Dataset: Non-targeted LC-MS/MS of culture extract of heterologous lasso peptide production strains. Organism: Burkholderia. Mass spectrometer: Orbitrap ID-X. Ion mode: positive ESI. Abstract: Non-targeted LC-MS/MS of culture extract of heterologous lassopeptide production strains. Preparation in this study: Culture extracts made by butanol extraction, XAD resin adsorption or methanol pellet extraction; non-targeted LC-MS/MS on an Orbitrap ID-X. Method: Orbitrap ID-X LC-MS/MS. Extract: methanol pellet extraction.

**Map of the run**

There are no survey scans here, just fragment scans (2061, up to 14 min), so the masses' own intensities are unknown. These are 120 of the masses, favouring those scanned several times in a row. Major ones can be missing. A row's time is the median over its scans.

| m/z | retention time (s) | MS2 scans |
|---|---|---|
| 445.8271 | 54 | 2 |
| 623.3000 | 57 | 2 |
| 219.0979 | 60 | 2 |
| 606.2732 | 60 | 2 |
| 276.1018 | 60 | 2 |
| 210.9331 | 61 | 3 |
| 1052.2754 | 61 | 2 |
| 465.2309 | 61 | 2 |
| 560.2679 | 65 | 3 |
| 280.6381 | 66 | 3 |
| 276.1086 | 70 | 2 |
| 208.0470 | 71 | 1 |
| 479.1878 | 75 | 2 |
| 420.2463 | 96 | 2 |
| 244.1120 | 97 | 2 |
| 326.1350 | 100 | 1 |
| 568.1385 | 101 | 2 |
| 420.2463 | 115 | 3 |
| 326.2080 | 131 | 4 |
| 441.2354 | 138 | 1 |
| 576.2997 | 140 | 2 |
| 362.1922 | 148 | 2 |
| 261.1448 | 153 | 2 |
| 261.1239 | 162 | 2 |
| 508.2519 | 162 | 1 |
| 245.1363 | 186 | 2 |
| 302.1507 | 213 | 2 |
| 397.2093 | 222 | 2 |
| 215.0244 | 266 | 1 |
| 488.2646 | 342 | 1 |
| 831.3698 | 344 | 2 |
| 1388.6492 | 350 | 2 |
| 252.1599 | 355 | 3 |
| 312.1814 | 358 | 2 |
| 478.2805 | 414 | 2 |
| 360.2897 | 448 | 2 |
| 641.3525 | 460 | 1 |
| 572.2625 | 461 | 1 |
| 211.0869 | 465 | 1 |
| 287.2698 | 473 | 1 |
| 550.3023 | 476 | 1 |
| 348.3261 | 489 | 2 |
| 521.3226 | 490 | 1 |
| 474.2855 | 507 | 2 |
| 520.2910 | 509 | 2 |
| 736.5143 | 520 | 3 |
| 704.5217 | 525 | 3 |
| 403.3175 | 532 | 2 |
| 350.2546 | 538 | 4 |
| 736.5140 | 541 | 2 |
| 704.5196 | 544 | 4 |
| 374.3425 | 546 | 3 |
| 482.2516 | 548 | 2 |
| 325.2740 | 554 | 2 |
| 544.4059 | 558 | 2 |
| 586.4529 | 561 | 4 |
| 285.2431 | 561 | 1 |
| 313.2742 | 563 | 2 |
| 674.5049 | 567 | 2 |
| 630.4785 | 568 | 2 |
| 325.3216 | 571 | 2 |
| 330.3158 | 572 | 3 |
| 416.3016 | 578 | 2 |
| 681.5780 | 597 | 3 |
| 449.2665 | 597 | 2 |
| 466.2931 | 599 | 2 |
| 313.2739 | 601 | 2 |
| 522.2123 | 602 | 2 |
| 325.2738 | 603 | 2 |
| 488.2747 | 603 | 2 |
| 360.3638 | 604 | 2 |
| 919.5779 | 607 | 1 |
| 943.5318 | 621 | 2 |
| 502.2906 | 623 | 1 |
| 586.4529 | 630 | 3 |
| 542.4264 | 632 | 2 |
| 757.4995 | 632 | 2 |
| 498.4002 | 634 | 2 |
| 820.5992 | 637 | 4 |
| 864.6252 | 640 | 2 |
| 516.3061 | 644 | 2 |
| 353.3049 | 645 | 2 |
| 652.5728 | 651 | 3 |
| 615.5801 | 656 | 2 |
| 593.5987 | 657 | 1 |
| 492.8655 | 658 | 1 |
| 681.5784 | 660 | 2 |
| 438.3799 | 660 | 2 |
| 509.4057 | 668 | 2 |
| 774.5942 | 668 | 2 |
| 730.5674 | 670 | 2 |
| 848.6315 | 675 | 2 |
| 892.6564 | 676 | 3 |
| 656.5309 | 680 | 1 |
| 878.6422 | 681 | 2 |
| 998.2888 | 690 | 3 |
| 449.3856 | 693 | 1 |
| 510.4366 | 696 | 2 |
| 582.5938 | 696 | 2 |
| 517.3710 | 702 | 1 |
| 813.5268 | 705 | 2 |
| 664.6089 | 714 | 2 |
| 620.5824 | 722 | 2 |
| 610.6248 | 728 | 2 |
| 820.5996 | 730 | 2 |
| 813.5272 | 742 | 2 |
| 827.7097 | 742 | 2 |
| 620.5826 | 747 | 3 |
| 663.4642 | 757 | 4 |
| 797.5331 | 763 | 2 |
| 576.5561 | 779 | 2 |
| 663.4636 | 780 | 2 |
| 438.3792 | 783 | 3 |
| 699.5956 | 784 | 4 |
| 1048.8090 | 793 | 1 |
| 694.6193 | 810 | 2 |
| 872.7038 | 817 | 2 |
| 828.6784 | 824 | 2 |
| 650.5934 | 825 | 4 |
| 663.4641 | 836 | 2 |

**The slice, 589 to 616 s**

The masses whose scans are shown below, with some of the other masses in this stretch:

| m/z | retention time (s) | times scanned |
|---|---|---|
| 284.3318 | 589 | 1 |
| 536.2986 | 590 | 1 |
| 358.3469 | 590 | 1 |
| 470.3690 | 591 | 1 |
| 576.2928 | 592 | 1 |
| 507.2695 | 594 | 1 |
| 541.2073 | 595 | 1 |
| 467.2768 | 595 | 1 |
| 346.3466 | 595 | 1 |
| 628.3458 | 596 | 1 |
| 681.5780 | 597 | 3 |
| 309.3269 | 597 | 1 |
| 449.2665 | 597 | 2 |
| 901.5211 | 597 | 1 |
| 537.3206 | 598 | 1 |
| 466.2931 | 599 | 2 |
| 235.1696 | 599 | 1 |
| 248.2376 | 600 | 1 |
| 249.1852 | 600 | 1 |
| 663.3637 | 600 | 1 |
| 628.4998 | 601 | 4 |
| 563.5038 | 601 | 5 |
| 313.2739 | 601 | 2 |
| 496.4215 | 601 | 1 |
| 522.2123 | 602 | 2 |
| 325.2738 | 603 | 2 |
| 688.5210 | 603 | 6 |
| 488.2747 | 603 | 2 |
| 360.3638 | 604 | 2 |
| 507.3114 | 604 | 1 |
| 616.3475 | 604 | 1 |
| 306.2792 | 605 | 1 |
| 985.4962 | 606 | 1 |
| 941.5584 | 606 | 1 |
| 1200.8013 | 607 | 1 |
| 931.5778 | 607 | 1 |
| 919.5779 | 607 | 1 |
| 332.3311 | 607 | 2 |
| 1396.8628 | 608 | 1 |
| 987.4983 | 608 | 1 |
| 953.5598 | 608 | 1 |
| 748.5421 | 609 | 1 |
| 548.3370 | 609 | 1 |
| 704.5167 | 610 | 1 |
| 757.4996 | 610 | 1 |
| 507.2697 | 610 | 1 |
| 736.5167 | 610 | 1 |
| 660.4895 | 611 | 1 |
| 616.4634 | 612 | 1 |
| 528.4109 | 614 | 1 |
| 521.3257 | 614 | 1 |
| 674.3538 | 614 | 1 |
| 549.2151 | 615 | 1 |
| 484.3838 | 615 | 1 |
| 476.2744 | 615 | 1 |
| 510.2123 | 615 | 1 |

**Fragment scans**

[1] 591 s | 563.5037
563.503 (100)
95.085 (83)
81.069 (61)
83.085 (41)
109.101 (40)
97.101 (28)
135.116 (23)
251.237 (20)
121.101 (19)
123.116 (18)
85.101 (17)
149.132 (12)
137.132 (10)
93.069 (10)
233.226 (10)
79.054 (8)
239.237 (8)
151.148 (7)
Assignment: Ion formula C36H67O4+; adduct and structure open. (p = 0.99). Likely class: Glycerolipids.
Peak formulas, by exact mass:
79.054: C6H7+
81.069: C6H9+
83.085: C6H11+
85.101: C6H13+
93.069: C7H9+
95.085: C7H11+
97.101: C7H13+
109.101: C8H13+
121.101: C9H13+
123.116: C9H15+
135.116: C10H15+
137.132: C10H17+
149.132: C11H17+
151.148: C11H19+
233.226: C17H29+
239.237: C16H31O+
251.237: C17H31O+
563.503: C36H67O4+ (precursor)

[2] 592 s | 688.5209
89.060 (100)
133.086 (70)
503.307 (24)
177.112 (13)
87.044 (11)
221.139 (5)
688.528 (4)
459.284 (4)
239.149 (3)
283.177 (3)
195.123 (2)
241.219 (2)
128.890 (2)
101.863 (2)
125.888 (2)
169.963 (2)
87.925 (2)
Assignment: C34H74NO12+; most likely C34H70O12 as [M+NH4]+. No structure assigned. (p = 0.89). Likely class: Organooxygen compounds.
Structure candidates for C34H70O12 [M+NH4]+, most likely first:
CCCCCCCCCCCCOCCOCCOCCOCCOCCOCCOCCOCCOCCOCCOCCO, p=0.36
CCCCCCCCCCC(C)OCCOCCOCCOCCOCCOCCOCCOCCOCCOCCOCCO (in silico), p=0.04
other, p=0.60
Peak formulas, by exact mass:
87.044: C4H7O2+
89.060: C4H9O2+
177.112: C8H17O4+
503.307: C22H47O12+
688.528: C34H74NO12+ (precursor)

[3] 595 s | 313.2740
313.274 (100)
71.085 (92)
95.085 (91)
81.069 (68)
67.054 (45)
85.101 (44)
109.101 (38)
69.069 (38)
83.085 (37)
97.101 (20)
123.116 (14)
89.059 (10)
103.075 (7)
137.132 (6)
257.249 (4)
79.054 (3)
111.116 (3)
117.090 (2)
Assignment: Ion formula C19H37O3+; adduct and structure open. (p = 1.00). Likely class: Glycerolipids.
Peak formulas, by exact mass:
67.054: C5H7+
69.069: C5H9+
71.085: C5H11+
81.069: C6H9+
83.085: C6H11+
85.101: C6H13+
95.085: C7H11+
97.101: C7H13+
103.075: C5H11O2+
109.101: C8H13+
123.116: C9H15+
137.132: C10H17+
313.274: C19H37O3+ (precursor)

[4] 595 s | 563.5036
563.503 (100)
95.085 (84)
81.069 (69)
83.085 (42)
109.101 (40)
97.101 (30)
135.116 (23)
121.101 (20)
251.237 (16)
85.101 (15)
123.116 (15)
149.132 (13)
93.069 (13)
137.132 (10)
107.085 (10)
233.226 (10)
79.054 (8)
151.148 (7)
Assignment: Ion formula C36H67O4+; adduct and structure open. (p = 0.99). Likely class: Glycerolipids.
Peak formulas, by exact mass:
79.054: C6H7+
81.069: C6H9+
83.085: C6H11+
85.101: C6H13+
93.069: C7H9+
95.085: C7H11+
97.101: C7H13+
107.085: C8H11+
109.101: C8H13+
121.101: C9H13+
123.116: C9H15+
135.116: C10H15+
137.132: C10H17+
149.132: C11H17+
151.148: C11H19+
233.226: C17H29+
251.237: C17H31O+
563.503: C36H67O4+ (precursor)

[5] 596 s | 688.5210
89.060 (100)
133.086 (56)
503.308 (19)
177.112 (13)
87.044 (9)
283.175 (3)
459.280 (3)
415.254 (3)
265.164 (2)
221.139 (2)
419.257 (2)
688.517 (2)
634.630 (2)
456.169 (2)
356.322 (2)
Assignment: C34H74NO12+; most likely C34H70O12 as [M+NH4]+. No structure assigned. (p = 0.89). Likely class: Organooxygen compounds.
Structure candidates for C34H70O12 [M+NH4]+, most likely first:
CCCCCCCCCCCCOCCOCCOCCOCCOCCOCCOCCOCCOCCOCCOCCO, p=0.36
CCCCCCCCCCC(C)OCCOCCOCCOCCOCCOCCOCCOCCOCCOCCOCCO (in silico), p=0.04
other, p=0.60
Peak formulas, by exact mass:
87.044: C4H7O2+
89.060: C4H9O2+
177.112: C8H17O4+
503.308: C22H47O12+
688.517: C34H74NO12+ (precursor)

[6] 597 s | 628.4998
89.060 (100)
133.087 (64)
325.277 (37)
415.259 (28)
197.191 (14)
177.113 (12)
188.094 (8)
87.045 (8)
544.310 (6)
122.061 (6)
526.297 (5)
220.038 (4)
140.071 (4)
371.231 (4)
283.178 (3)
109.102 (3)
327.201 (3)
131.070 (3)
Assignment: Ion formula C32H70NO10+; adduct and structure open. (p = 0.96). Likely class: Organooxygen compounds.
Peak formulas, by exact mass:
87.045: C4H7O2+
89.060: C4H9O2+
325.277: C23H35N+•

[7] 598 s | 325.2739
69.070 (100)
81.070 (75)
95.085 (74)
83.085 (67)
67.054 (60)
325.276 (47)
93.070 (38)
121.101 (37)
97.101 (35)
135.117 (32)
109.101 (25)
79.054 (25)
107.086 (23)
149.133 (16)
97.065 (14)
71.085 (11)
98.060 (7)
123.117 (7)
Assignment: Ion formula C20H37O3+; adduct and structure open. (p = 1.00). Likely class: Glycerolipids.
Peak formulas, by exact mass:
67.054: C5H7+
69.070: C5H9+
71.085: C5H11+
79.054: C6H7+
81.070: C6H9+
83.085: C6H11+
93.070: C7H9+
95.085: C7H11+
97.065: C6H9O+
97.101: C7H13+
107.086: C8H11+
109.101: C8H13+
121.101: C9H13+
123.117: C9H15+
135.117: C10H15+
149.133: C11H17+
325.276: C20H37O3+ (precursor)

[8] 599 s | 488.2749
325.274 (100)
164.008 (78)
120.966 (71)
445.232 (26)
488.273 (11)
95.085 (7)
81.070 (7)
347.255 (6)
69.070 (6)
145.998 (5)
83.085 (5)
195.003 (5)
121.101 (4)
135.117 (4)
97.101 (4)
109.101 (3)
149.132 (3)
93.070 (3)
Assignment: C22H44NNaO7P+; most likely C22H44NO7P as [M+Na]+. No structure assigned. (p = 0.98). Likely class: Glycerophospholipids.
Peak formulas, by exact mass:
69.070: C5H9+
81.070: C6H9+
83.085: C6H11+
95.085: C7H11+
121.101: C9H13+
135.117: C10H15+
145.998: C2H6NNaO3P+
164.008: C2H8NNaO4P+
195.003: C3H9NaO6P+
325.274: C20H37O3+
347.255: C20H36NaO3+
445.232: C20H39NaO7P+ loss of C2H5N
488.273: C22H44NNaO7P+ (precursor)

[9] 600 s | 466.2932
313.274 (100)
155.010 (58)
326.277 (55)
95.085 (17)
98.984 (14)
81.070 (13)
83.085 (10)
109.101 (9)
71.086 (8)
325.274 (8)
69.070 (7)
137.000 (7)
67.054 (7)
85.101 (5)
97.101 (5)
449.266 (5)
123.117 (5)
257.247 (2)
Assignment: Appears at about the same time as scan 8, and the two masses fit one molecule, C22H44NO7P, as [M+Na]+ there and [M+H]+ here. So this ion is probably C22H45NO7P+.
Peak formulas, by exact mass:
67.054: C5H7+
69.070: C5H9+
71.086: C5H11+
81.070: C6H9+
83.085: C6H11+
85.101: C6H13+
95.085: C7H11+
97.101: C7H13+
98.984: H4O4P+
109.101: C8H13+
123.117: C9H15+
137.000: C3H6O4P+
155.010: C3H8O5P+
313.274: C19H37O3+
325.274: C20H37O3+
449.266: C22H42O7P+ loss of NH3

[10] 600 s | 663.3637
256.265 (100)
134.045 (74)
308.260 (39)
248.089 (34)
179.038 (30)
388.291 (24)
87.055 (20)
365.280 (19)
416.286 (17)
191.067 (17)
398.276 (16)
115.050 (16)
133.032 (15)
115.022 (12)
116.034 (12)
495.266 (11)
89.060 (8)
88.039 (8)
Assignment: Low-mass fragments fit 116.034 C4H6NO3+, 115.050 C4H7N2O2+, 89.060 C4H9O2+, 88.039 C3H6NO2+, 87.055 C3H7N2O+. No formula scored well. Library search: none.

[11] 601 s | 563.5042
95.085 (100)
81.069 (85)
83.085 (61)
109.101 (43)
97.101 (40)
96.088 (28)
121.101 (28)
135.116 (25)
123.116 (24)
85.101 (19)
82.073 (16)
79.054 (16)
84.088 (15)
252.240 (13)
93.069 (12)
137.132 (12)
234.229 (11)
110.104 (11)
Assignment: C36H67O4+; most likely C36H68O5 as [M+H-H2O]+. No structure assigned. (p = 0.90). Likely class: Glycerolipids.
Peak formulas, by exact mass:
79.054: C6H7+
81.069: C6H9+
83.085: C6H11+
85.101: C6H13+
93.069: C7H9+
95.085: C7H11+
97.101: C7H13+
109.101: C8H13+
121.101: C9H13+
123.116: C9H15+
135.116: C10H15+
137.132: C10H17+

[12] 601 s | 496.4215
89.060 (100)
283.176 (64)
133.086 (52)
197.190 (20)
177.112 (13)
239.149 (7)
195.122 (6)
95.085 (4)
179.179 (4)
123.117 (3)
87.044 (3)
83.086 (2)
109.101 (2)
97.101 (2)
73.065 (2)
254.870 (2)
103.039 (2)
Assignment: C26H58NO7+; most likely C26H54O7 as [M+NH4]+. No structure assigned. (p = 0.91). Likely class: Organooxygen compounds.
Peak formulas, by exact mass:
95.085: C7H11+
179.179: C13H23+
195.122: C8H19O5+
197.190: C13H25O+
239.149: C10H23O6+
283.176: C12H27O7+

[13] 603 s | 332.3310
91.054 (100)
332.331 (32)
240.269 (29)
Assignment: Benzyl-dimethyl-tetradecylammonium, CCCCCCCCCCCCCC[N+](C)(C)Cc1ccccc1 or a close isomer (C23H42N, [M]+). (p = 0.97). Likely class: Benzene and substituted derivatives.
Peak formulas, by exact mass:
91.054: C7H7+
240.269: C16H34N+ loss of C7H8
332.331: C23H42N+ (precursor)

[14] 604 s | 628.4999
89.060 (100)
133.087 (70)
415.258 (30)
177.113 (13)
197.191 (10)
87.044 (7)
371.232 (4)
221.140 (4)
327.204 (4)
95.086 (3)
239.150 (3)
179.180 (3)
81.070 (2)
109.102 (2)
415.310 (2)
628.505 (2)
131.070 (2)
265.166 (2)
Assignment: Tentatively CCCCCCCCCCCCCCOCCOCCOCCOCCOCCOCCOCCOCCOCCO or a related isomer (C32H66O10, [M+NH4]+). (p = 0.64). Likely class: Organooxygen compounds.
Peak formulas, by exact mass:
87.044: C4H7O2+
89.060: C4H9O2+
628.505: C32H70NO10+ (precursor)

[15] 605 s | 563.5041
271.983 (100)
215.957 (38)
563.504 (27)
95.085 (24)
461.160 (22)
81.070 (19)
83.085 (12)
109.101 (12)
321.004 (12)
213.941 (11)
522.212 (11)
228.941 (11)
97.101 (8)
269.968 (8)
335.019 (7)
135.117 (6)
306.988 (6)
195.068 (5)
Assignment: Ion formula probably C36H67O4+. Some main peaks are unassigned, so the spectrum may be mixed.

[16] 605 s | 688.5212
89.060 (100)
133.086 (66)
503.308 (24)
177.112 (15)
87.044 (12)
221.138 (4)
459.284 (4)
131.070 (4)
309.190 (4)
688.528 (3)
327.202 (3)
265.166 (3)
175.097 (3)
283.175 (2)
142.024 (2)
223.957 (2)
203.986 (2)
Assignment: C34H74NO12+; most likely C34H70O12 as [M+NH4]+. No structure assigned. (p = 0.89). Likely class: Organooxygen compounds.
Structure candidates for C34H70O12 [M+NH4]+, most likely first:
CCCCCCCCCCCCOCCOCCOCCOCCOCCOCCOCCOCCOCCOCCOCCO, p=0.36
CCCCCCCCCCC(C)OCCOCCOCCOCCOCCOCCOCCOCCOCCOCCOCCO (in silico), p=0.04
other, p=0.60
Peak formulas, by exact mass:
87.044: C4H7O2+
89.060: C4H9O2+
177.112: C8H17O4+
221.138: C10H21O5+
503.308: C22H47O12+
688.528: C34H74NO12+ (precursor)

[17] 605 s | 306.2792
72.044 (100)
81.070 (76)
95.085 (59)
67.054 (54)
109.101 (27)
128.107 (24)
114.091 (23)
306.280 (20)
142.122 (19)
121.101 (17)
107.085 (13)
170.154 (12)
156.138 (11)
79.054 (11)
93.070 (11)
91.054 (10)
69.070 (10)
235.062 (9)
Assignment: Likely the lipid FA 18:3 amide of dimethylamine (C20H35NO, [M+H]+). (p = 0.80).
Peak formulas, by exact mass:
67.054: C5H7+
69.070: C5H9+
72.044: C3H6NO+
79.054: C6H7+
81.070: C6H9+
91.054: C7H7+
93.070: C7H9+
95.085: C7H11+
107.085: C8H11+
109.101: C8H13+
114.091: C6H12NO+
121.101: C9H13+
128.107: C7H14NO+
142.122: C8H16NO+
156.138: C9H18NO+
170.154: C10H20NO+
306.280: C20H36NO+ (precursor)

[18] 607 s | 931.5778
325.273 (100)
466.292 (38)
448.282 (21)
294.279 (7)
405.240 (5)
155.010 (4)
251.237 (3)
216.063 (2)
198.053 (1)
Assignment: Elutes with scan 8, and together they fit one molecule, C22H44NO7P, as [M+Na]+ there and [2M+H]+ here. The ion is then C44H89N2O14P2+.
Peak formulas, by exact mass:
294.279: C19H36NO+
325.273: C20H37O3+
405.240: C20H38O6P+
448.282: C22H43NO6P+
466.292: C22H45NO7P+

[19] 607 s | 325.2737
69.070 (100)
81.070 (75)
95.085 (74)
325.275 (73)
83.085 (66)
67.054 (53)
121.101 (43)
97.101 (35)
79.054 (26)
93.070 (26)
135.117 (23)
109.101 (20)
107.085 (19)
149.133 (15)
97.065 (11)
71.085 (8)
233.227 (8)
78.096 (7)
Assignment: Ion formula C20H37O3+; adduct and structure open. (p = 1.00). Likely class: Glycerolipids.
Peak formulas, by exact mass:
67.054: C5H7+
69.070: C5H9+
71.085: C5H11+
79.054: C6H7+
81.070: C6H9+
83.085: C6H11+
93.070: C7H9+
95.085: C7H11+
97.065: C6H9O+
97.101: C7H13+
107.085: C8H11+
109.101: C8H13+
121.101: C9H13+
135.117: C10H15+
149.133: C11H17+
233.227: C17H29+ loss of C3H8O3
325.275: C20H37O3+ (precursor)

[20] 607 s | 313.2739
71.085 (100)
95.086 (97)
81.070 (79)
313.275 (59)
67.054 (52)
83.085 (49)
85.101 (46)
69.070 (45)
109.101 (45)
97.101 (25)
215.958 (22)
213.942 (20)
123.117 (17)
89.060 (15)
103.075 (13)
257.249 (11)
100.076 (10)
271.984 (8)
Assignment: Ion formula C19H37O3+; adduct and structure open. (p = 1.00). Likely class: Glycerolipids.
Peak formulas, by exact mass:
67.054: C5H7+
69.070: C5H9+
71.085: C5H11+
81.070: C6H9+
83.085: C6H11+
85.101: C6H13+
95.086: C7H11+
97.101: C7H13+
103.075: C5H11O2+
109.101: C8H13+
123.117: C9H15+
313.275: C19H37O3+ (precursor)

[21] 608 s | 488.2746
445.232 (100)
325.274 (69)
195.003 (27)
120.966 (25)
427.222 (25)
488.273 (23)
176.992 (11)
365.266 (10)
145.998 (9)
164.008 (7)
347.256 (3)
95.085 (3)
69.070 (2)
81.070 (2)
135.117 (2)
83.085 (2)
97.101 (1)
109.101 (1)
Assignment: Ion formula C22H44NNaO7P+; adduct and structure open. (p = 1.00). Likely class: Glycerophospholipids.
Peak formulas, by exact mass:
145.998: C2H6NNaO3P+
164.008: C2H8NNaO4P+
176.992: C3H7NaO5P+
195.003: C3H9NaO6P+
325.274: C20H37O3+
365.266: C20H38NaO4+
427.222: C20H37NaO6P+ loss of C2H7NO
445.232: C20H39NaO7P+ loss of C2H5N
488.273: C22H44NNaO7P+ (precursor)

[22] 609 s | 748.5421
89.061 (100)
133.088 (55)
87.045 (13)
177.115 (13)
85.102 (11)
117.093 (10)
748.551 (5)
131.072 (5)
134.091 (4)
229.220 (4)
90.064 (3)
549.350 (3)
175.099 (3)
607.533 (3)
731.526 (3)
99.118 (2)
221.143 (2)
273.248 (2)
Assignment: Ion formula probably C36H78NO14+. A better scan would help confirm this.

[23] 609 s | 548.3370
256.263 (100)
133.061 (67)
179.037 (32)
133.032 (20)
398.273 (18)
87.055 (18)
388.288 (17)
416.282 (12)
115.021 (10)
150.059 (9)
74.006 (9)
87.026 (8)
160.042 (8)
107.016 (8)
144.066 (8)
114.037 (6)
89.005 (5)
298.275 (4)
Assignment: Ion formula probably C26H50N3O7S+. (p = 0.77).
Peak formulas, by exact mass:
74.006: C2H4NS+
87.026: C4H7S+
87.055: C3H7N2O+
89.005: C3H5OS+
107.016: C3H7O2S+
114.037: C5H8NS+
115.021: C5H7OS+
133.032: C5H9O2S+
133.061: C4H9N2O3+
144.066: C6H10NO3+
150.059: C5H12NO2S+
160.042: C6H10NO2S+
179.037: C6H11O4S+
256.263: C16H34NO+
298.275: C18H36NO2+
388.288: C21H42NO3S+
398.273: C22H40NO3S+
416.282: C22H42NO4S+

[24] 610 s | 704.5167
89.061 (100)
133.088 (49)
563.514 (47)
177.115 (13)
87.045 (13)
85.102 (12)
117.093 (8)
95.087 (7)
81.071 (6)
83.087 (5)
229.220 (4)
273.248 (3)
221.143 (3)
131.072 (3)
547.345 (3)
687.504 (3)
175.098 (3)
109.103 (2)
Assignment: Ion formula probably C34H74NO13+. A better scan would help confirm this.

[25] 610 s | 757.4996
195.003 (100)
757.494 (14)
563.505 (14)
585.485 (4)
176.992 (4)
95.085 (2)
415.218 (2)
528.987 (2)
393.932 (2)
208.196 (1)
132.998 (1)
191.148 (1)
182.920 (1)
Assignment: C39H75NaO10P+; most likely C39H75O10P as [M+Na]+. No structure assigned. (p = 0.97). Likely class: Glycerophospholipids.
Peak formulas, by exact mass:
176.992: C3H7NaO5P+
195.003: C3H9NaO6P+
563.505: C36H67O4+
757.494: C39H75NaO10P+ (precursor)

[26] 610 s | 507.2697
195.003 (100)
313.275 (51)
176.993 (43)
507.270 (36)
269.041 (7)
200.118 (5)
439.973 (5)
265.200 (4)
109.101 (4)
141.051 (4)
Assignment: Lipid LPG 16:0 (C22H45O9P, [M+Na]+); chains and positions are not fixed. (p = 0.90).
Peak formulas, by exact mass:
109.101: C8H13+
176.993: C3H7NaO5P+
195.003: C3H9NaO6P+
265.200: C13H29O5+
507.270: C22H45NaO9P+ (precursor)

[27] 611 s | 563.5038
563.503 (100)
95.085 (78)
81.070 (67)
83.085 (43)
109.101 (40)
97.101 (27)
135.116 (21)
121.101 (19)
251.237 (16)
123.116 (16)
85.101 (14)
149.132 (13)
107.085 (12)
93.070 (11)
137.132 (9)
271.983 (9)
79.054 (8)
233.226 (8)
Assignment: Ion formula C36H67O4+; adduct and structure open. (p = 0.99). Likely class: Glycerolipids.
Peak formulas, by exact mass:
79.054: C6H7+
81.070: C6H9+
83.085: C6H11+
85.101: C6H13+
93.070: C7H9+
95.085: C7H11+
97.101: C7H13+
107.085: C8H11+
109.101: C8H13+
121.101: C9H13+
123.116: C9H15+
135.116: C10H15+
137.132: C10H17+
149.132: C11H17+
233.226: C17H29+
251.237: C17H31O+
563.503: C36H67O4+ (precursor)

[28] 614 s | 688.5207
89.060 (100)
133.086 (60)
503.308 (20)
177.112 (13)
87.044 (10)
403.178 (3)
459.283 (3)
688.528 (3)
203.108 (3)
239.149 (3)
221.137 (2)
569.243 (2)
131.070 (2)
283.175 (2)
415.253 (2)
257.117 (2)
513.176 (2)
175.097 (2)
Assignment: C34H74NO12+; most likely C34H70O12 as [M+NH4]+. No structure assigned. (p = 0.89). Likely class: Organooxygen compounds.
Structure candidates for C34H70O12 [M+NH4]+, most likely first:
CCCCCCCCCCCCOCCOCCOCCOCCOCCOCCOCCOCCOCCOCCOCCO, p=0.36
CCCCCCCCCCC(C)OCCOCCOCCOCCOCCOCCOCCOCCOCCOCCOCCO (in silico), p=0.04
other, p=0.60
Peak formulas, by exact mass:
87.044: C4H7O2+
89.060: C4H9O2+
177.112: C8H17O4+
503.308: C22H47O12+

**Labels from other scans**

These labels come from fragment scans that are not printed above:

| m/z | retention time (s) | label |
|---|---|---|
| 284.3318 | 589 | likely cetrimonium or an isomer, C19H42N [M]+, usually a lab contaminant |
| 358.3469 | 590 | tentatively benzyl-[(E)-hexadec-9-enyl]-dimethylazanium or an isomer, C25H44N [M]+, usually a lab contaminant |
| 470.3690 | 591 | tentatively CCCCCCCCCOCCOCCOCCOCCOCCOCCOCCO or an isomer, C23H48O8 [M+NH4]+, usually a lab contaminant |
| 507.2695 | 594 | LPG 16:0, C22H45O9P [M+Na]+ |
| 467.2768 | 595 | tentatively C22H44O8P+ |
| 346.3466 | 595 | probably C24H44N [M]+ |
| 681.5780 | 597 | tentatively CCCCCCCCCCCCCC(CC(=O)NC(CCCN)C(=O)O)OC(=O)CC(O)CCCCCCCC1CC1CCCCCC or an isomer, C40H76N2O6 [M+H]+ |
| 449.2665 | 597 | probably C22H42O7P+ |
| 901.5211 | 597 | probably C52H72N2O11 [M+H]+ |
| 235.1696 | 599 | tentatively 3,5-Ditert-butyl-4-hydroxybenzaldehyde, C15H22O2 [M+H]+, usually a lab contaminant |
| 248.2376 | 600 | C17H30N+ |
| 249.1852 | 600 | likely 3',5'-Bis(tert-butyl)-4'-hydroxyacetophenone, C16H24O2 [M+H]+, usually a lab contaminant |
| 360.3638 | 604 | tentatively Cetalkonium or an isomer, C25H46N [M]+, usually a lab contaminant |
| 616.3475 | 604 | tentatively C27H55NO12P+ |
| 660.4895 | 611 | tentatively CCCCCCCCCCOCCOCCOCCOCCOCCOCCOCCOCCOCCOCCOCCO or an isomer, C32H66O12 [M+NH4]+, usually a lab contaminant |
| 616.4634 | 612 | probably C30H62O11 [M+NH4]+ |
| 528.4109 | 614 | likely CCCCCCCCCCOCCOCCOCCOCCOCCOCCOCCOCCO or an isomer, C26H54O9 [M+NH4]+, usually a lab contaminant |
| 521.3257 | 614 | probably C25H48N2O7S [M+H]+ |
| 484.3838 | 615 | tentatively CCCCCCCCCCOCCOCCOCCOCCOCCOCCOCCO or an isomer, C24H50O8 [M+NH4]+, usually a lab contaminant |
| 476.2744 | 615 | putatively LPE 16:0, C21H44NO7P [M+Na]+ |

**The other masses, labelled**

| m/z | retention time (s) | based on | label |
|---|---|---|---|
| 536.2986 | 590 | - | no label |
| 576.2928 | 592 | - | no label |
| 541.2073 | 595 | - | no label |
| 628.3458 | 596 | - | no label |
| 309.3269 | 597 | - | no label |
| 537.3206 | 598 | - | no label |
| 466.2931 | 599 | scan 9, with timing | probably [M+H]+ of the molecule that gives 488.2747 (C22H44NO7P) |
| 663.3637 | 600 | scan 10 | no label |
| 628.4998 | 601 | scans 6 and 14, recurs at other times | tentatively CCCCCCCCCCCCCCOCCOCCOCCOCCOCCOCCOCCOCCOCCO or an isomer, C32H66O10 [M+NH4]+, usually a lab contaminant (perhaps background, or a peak's tail) |
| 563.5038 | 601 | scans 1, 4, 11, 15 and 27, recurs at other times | probably C36H68O5 [M+H-H2O]+ (perhaps background, or a peak's tail) |
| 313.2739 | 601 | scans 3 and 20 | C19H37O3+ |
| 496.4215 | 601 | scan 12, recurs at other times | probably C26H54O7 [M+NH4]+ (perhaps background, or a peak's tail) |
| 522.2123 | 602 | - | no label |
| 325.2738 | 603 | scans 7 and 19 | C20H37O3+ |
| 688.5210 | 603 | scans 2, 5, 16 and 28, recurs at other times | probably C34H70O12 [M+NH4]+ (perhaps background, or a peak's tail) |
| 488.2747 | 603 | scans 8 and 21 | probably C22H44NO7P [M+Na]+ |
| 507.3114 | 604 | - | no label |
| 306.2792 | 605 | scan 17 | likely FA 18:3 amide of dimethylamine, C20H35NO [M+H]+ |
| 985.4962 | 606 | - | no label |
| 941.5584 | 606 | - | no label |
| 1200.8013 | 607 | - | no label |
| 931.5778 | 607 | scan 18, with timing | probably [2M+H]+ of the molecule that gives 488.2747 (C22H44NO7P) |
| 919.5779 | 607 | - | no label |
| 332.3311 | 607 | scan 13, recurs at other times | Benzyl-dimethyl-tetradecylammonium or an isomer, C23H42N [M]+, usually a lab contaminant (perhaps background, or a peak's tail) |
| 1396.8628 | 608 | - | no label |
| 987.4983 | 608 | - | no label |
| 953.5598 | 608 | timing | probably [2M+Na]+ of the molecule that gives 488.2747 (C22H44NO7P) |
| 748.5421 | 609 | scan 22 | tentatively C36H78NO14+ |
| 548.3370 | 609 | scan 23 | tentatively C26H50N3O7S+ |
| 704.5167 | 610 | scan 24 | tentatively C34H74NO13+ |
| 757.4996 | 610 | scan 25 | probably C39H75O10P [M+Na]+ |
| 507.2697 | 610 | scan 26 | LPG 16:0, C22H45O9P [M+Na]+ |
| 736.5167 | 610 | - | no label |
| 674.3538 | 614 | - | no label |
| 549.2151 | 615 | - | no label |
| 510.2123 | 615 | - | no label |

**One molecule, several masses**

- At 603 s, 4 masses probably come from one molecule, C22H44NO7P: 488.2747 [M+Na]+, 466.2931 [M+H]+, 931.5778 [2M+H]+ and 953.5598 [2M+Na]+.